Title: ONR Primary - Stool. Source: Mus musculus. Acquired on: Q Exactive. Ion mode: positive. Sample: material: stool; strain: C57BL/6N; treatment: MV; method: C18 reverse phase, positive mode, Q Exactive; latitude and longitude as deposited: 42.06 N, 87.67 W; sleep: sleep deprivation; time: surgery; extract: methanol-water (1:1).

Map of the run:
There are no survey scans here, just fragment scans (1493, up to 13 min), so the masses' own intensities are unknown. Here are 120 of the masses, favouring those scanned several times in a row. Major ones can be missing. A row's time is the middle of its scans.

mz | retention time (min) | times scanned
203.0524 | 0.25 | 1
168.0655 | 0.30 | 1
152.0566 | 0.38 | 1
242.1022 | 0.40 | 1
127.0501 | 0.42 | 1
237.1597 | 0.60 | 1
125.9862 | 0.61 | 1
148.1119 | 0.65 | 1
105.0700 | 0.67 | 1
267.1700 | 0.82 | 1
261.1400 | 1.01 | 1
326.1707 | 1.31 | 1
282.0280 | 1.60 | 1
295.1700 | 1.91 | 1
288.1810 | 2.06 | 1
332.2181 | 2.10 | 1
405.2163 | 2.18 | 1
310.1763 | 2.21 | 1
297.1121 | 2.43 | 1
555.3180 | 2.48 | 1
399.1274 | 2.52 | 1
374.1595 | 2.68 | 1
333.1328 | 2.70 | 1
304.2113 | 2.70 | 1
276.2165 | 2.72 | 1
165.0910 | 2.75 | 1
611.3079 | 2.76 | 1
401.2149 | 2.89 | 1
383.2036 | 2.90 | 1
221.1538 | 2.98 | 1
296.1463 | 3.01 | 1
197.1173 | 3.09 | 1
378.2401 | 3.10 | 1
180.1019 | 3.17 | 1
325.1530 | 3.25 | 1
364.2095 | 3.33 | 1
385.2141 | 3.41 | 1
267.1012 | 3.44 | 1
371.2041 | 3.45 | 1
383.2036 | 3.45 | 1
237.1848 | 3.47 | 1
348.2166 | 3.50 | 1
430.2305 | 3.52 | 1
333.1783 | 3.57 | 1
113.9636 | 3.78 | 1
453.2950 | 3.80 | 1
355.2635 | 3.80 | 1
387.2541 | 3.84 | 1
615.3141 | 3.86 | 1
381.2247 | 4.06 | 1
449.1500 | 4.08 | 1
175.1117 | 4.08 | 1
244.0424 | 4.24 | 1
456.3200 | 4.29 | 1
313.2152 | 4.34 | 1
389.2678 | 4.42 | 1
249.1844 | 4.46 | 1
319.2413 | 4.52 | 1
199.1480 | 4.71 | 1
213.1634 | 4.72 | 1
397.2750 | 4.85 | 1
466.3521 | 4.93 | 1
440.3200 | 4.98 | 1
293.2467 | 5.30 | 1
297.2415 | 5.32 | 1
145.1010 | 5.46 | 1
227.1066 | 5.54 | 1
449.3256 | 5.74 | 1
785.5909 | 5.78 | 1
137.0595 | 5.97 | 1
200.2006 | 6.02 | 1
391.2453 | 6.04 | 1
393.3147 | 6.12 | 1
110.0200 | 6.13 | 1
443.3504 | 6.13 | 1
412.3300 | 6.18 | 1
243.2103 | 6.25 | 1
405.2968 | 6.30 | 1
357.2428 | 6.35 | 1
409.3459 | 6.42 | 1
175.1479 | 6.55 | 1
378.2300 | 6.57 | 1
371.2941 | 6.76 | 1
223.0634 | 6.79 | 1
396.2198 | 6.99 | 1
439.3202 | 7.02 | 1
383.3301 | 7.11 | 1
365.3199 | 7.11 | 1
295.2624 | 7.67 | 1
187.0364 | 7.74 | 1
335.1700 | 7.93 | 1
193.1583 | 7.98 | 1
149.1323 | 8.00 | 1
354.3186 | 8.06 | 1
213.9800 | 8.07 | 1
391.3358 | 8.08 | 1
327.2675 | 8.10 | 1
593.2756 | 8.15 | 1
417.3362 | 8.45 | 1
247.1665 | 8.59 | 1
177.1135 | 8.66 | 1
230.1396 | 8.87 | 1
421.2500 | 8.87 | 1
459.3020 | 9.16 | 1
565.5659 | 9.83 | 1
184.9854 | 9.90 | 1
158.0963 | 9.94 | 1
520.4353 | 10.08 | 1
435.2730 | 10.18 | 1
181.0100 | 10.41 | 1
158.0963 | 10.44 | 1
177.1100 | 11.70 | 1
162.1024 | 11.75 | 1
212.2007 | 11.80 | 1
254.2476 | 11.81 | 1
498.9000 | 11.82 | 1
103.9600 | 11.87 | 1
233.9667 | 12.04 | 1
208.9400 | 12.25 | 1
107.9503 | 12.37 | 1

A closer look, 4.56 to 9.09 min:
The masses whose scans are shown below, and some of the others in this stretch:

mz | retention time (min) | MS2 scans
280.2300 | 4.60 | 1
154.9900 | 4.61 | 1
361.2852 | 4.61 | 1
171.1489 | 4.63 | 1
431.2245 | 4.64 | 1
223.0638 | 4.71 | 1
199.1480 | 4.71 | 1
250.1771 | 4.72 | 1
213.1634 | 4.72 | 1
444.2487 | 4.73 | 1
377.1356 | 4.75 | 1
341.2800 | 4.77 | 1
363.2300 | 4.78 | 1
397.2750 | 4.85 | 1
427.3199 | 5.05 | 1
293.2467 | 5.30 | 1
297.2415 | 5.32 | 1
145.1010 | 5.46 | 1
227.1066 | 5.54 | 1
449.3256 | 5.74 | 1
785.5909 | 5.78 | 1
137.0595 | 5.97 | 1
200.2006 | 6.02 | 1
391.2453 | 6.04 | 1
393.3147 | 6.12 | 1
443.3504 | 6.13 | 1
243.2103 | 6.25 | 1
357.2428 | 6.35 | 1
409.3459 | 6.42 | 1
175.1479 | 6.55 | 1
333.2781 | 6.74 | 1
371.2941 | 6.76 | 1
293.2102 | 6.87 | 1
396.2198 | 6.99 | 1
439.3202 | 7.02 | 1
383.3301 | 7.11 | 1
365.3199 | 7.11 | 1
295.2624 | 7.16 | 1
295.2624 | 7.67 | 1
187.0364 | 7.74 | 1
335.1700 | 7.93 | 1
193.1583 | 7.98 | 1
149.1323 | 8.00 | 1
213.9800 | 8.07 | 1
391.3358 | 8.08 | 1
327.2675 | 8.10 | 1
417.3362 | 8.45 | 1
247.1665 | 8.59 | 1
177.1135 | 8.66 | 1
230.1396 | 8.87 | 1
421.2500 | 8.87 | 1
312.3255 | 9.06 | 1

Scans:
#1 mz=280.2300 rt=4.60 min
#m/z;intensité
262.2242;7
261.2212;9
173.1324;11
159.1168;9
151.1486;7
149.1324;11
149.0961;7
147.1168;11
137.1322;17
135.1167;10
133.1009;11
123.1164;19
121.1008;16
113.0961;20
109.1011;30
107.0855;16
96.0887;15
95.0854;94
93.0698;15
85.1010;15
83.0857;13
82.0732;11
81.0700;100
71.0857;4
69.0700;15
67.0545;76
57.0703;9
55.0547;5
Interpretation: By mass alone: 69.0700 C5H9+, 67.0545 C5H7+, 57.0703 C4H9+. No formula scored well. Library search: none.

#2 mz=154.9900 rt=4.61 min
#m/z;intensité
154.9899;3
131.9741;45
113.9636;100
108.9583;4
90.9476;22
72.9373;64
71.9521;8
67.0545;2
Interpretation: Reads as inorganic or metal-containing ion.

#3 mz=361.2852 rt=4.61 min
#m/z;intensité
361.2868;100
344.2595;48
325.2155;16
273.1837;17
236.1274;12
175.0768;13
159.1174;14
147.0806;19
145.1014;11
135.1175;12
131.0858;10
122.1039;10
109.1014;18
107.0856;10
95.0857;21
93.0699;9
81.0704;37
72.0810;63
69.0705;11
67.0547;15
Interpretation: Losses from the precursor: NH3 to 344.2595. Fragment formulas: 344.2595 C22H34NO2+, 147.0806 C10H11O+, 109.1014 C8H13+, 95.0857 C7H11+, 81.0704 C6H9+, 72.0810 C4H10N+. Ion formula probably C22H37N2O2+.

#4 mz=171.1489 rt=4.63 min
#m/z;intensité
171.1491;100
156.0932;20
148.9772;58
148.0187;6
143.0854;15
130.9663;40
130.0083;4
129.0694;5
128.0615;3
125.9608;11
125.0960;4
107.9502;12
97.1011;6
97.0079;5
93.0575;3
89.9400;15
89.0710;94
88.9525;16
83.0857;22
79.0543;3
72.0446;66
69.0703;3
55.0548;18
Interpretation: Assigned product ions: 125.0960 C8H13O+, 97.1011 C7H13+, 89.0710 C3H9N2O+, 83.0857 C6H11+, 72.0446 C3H6NO+, 55.0548 C4H7+. Tentatively 3-Cyclohexyl-1,1-dimethylurea, CN(C)C(=O)NC1CCCCC1 (C9H18N2O, [M+H]+).
Structure candidates for C9H18N2O [M+H]+, most likely first: 3-Cyclohexyl-1,1-dimethylurea, CN(C)C(=O)NC1CCCCC1 (0.58); none of these (0.42)

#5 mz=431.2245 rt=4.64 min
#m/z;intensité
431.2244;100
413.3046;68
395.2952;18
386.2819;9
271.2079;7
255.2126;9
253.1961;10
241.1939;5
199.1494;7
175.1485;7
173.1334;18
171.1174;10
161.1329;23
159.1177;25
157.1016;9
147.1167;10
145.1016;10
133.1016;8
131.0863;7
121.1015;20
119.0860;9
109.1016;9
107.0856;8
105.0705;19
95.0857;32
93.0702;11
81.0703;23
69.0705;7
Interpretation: By mass alone: 161.1329 C12H17+, 121.1015 C9H13+, 95.0857 C7H11+, 93.0702 C7H9+, 81.0703 C6H9+. No formula scored well. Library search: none.

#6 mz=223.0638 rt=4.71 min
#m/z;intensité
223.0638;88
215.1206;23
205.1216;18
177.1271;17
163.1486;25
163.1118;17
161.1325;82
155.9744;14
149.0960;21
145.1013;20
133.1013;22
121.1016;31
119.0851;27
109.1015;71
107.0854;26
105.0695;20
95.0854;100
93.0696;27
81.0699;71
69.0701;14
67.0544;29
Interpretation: Reads as inorganic or metal-containing ion. A better scan would help confirm this.

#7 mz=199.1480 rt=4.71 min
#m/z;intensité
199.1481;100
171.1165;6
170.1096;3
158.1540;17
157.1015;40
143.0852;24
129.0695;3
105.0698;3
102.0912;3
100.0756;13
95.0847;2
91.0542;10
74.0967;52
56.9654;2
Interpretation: Losses from the precursor: C2H4 to 171.1165, C3H6 to 157.1015, C4H8 to 143.0852. Fragment formulas: 157.1015 C12H13+, 143.0852 C11H11+. Ion formula probably C15H19+.

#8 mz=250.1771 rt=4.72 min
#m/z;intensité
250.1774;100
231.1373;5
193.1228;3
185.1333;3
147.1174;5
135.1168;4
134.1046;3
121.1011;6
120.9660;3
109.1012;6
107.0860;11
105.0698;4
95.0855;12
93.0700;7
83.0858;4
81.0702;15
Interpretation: Likely formula C13H25NO2 ([M+Na]+, ion C13H25NNaO2+). Another ion of the same compound would help confirm this.

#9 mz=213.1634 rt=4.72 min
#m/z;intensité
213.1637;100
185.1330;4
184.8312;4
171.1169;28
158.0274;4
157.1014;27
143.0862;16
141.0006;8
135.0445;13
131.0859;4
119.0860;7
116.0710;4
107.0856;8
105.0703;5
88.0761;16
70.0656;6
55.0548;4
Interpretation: Losses from the precursor: C2H4 to 185.1330, C3H6 to 171.1169, C4H8 to 157.1014. By mass alone: 171.1169 C13H15+, 157.1014 C12H13+, 119.0860 C9H11+, 107.0856 C8H11+, 105.0703 C8H9+. No formula scored well. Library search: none.

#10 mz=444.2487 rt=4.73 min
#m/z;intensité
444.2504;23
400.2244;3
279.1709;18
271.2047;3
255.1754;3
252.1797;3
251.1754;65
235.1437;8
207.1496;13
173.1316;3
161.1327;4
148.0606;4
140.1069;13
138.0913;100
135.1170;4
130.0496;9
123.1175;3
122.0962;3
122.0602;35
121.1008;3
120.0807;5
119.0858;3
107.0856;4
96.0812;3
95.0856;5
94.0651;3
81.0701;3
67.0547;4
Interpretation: Ranked ion formulas (unconfirmed): C24H34N3O5+ 0.69. Top candidate: [M+H]+ of C24H33N3O5. If C24H34N3O5+: fragments: 279.1709 C15H23N2O3+, 251.1754 C14H23N2O2+, 138.0913 C8H12NO+, 122.0602 C7H8NO+. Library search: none.

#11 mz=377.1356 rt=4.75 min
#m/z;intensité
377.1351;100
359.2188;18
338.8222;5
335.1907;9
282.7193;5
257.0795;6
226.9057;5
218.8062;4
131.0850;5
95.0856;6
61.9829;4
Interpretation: Fragments: 131.0850 C10H11+, 95.0856 C7H11+. Likely formula C21H22O5 ([M+Na]+, ion C21H22NaO5+).

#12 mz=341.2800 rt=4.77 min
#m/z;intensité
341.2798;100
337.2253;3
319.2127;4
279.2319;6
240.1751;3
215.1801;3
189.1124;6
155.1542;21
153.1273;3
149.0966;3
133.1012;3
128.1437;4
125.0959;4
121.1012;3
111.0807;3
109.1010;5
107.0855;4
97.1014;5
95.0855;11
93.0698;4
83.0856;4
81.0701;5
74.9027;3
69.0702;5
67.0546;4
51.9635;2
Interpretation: Ion formula probably C19H37N2O3+. A better scan would help confirm this.

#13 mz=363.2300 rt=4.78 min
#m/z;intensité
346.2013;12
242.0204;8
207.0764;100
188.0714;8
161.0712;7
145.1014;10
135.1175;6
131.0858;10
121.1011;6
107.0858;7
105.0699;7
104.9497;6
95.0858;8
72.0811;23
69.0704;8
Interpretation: By mass alone: 145.1014 C11H13+, 131.0858 C10H11+, 95.0858 C7H11+, 72.0811 C4H10N+, 69.0704 C5H9+. No formula scored well. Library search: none.

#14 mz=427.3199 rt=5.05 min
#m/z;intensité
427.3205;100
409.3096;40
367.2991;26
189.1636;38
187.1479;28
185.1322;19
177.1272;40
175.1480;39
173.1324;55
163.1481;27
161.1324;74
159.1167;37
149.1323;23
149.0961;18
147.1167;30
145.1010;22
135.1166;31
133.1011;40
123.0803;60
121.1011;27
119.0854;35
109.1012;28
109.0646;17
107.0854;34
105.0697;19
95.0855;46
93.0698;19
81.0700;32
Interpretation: Assigned ions: 409.3096 C28H41O2+, 173.1324 C13H17+, 161.1324 C12H17+, 133.1011 C10H13+, 123.0803 C8H11O+, 95.0855 C7H11+. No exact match. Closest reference: enoxolone, CC1(C(=O)O)CCC2(C)CCC3(C)C(=CC(=O)C4C5(C)CCC(O)C(C)(C)C5CCC43C)C2C1 ([M+H-H2O]+ 453.3363), shifted by -26.0157 (-C2H2). That gives C28H43O3+. The link is tentative.

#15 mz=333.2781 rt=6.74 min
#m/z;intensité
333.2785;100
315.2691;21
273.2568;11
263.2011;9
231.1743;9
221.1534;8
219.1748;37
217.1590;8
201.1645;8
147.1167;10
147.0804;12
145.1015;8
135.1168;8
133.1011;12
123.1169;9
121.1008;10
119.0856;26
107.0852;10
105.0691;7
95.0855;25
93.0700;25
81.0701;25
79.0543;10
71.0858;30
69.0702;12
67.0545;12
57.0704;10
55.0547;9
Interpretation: Peaks explained: 219.1748 C15H23O+, 119.0856 C9H11+, 71.0858 C5H11+. Composition C22H37O2+; not identified further.

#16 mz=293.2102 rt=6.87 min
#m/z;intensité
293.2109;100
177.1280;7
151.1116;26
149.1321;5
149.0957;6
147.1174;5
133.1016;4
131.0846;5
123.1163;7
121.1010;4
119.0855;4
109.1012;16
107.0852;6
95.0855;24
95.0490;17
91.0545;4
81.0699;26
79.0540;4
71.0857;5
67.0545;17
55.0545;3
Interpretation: Peaks explained: 151.1116 C10H15O+, 81.0699 C6H9+. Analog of FA 18:3; mass difference +13.9793, +O -H2. So [M+H]+ of C18H28O3. The scaffold is a hypothesis.

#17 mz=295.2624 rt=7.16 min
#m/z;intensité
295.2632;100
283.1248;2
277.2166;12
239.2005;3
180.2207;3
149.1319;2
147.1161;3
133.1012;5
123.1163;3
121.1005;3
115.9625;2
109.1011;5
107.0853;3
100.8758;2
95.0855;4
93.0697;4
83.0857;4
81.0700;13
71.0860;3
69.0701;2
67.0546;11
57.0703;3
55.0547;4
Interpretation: Peaks explained: 109.1011 C8H13+, 81.0700 C6H9+, 67.0546 C5H7+. Composition C19H35O2+; not identified further.

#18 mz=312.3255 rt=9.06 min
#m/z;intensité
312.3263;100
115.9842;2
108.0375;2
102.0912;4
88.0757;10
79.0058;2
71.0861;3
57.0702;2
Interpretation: Assigned ions: 102.0912 C5H12NO+, 88.0757 C4H10NO+, 71.0861 C5H11+. Likely formula C20H41NO ([M+H]+, ion C20H42NO+).
Structure candidates for C20H41NO [M+H]+, most likely first: 4-hexadecylmorpholine, CCCCCCCCCCCCCCCCN1CCOCC1 (0.16); Icosanamide, CCCCCCCCCCCCCCCCCCCC(N)=O (0.07); none of these (0.77)

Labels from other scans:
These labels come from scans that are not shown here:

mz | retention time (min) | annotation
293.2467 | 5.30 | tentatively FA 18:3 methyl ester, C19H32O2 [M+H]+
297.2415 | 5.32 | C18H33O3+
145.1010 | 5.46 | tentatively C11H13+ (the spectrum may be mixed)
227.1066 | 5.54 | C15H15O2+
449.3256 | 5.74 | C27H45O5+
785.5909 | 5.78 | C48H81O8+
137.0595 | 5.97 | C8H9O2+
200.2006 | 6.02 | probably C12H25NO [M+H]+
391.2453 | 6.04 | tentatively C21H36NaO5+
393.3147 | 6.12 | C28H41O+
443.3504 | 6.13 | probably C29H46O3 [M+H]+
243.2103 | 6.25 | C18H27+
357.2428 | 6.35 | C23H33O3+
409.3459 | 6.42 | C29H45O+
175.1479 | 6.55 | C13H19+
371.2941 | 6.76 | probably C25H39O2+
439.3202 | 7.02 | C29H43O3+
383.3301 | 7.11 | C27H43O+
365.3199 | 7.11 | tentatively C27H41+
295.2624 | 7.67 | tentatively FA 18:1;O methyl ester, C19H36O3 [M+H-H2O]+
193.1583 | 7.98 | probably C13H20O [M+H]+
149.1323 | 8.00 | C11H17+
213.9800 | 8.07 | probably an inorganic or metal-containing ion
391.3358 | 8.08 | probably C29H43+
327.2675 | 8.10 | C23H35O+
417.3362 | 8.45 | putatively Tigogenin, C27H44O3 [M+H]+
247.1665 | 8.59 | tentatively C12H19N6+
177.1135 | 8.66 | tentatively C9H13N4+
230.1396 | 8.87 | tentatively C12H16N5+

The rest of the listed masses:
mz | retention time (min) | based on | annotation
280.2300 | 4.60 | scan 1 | unlabelled
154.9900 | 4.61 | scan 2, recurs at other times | probably an inorganic or metal-containing ion (perhaps background, or a peak's tail)
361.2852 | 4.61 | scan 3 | tentatively C22H37N2O2+
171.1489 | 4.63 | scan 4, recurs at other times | tentatively 3-Cyclohexyl-1,1-dimethylurea, C9H18N2O [M+H]+ (perhaps background, or a peak's tail)
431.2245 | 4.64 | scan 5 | unlabelled
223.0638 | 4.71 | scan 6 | probably an inorganic or metal-containing ion
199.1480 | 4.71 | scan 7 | tentatively C15H19+
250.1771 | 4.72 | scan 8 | probably C13H25NO2 [M+Na]+
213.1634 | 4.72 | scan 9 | unlabelled
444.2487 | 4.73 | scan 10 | unlabelled
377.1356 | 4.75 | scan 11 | probably C21H22O5 [M+Na]+
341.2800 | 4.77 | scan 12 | tentatively C19H37N2O3+
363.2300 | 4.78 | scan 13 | unlabelled
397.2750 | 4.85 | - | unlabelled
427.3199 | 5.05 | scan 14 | C28H43O3+
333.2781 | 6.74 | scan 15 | C22H37O2+
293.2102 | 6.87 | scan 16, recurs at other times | probably C18H28O3 [M+H]+ (perhaps background, or a peak's tail)
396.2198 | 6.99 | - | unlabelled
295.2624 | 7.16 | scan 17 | C19H35O2+
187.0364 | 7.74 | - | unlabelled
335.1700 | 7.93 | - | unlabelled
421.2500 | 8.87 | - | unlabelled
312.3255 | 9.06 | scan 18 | probably C20H41NO [M+H]+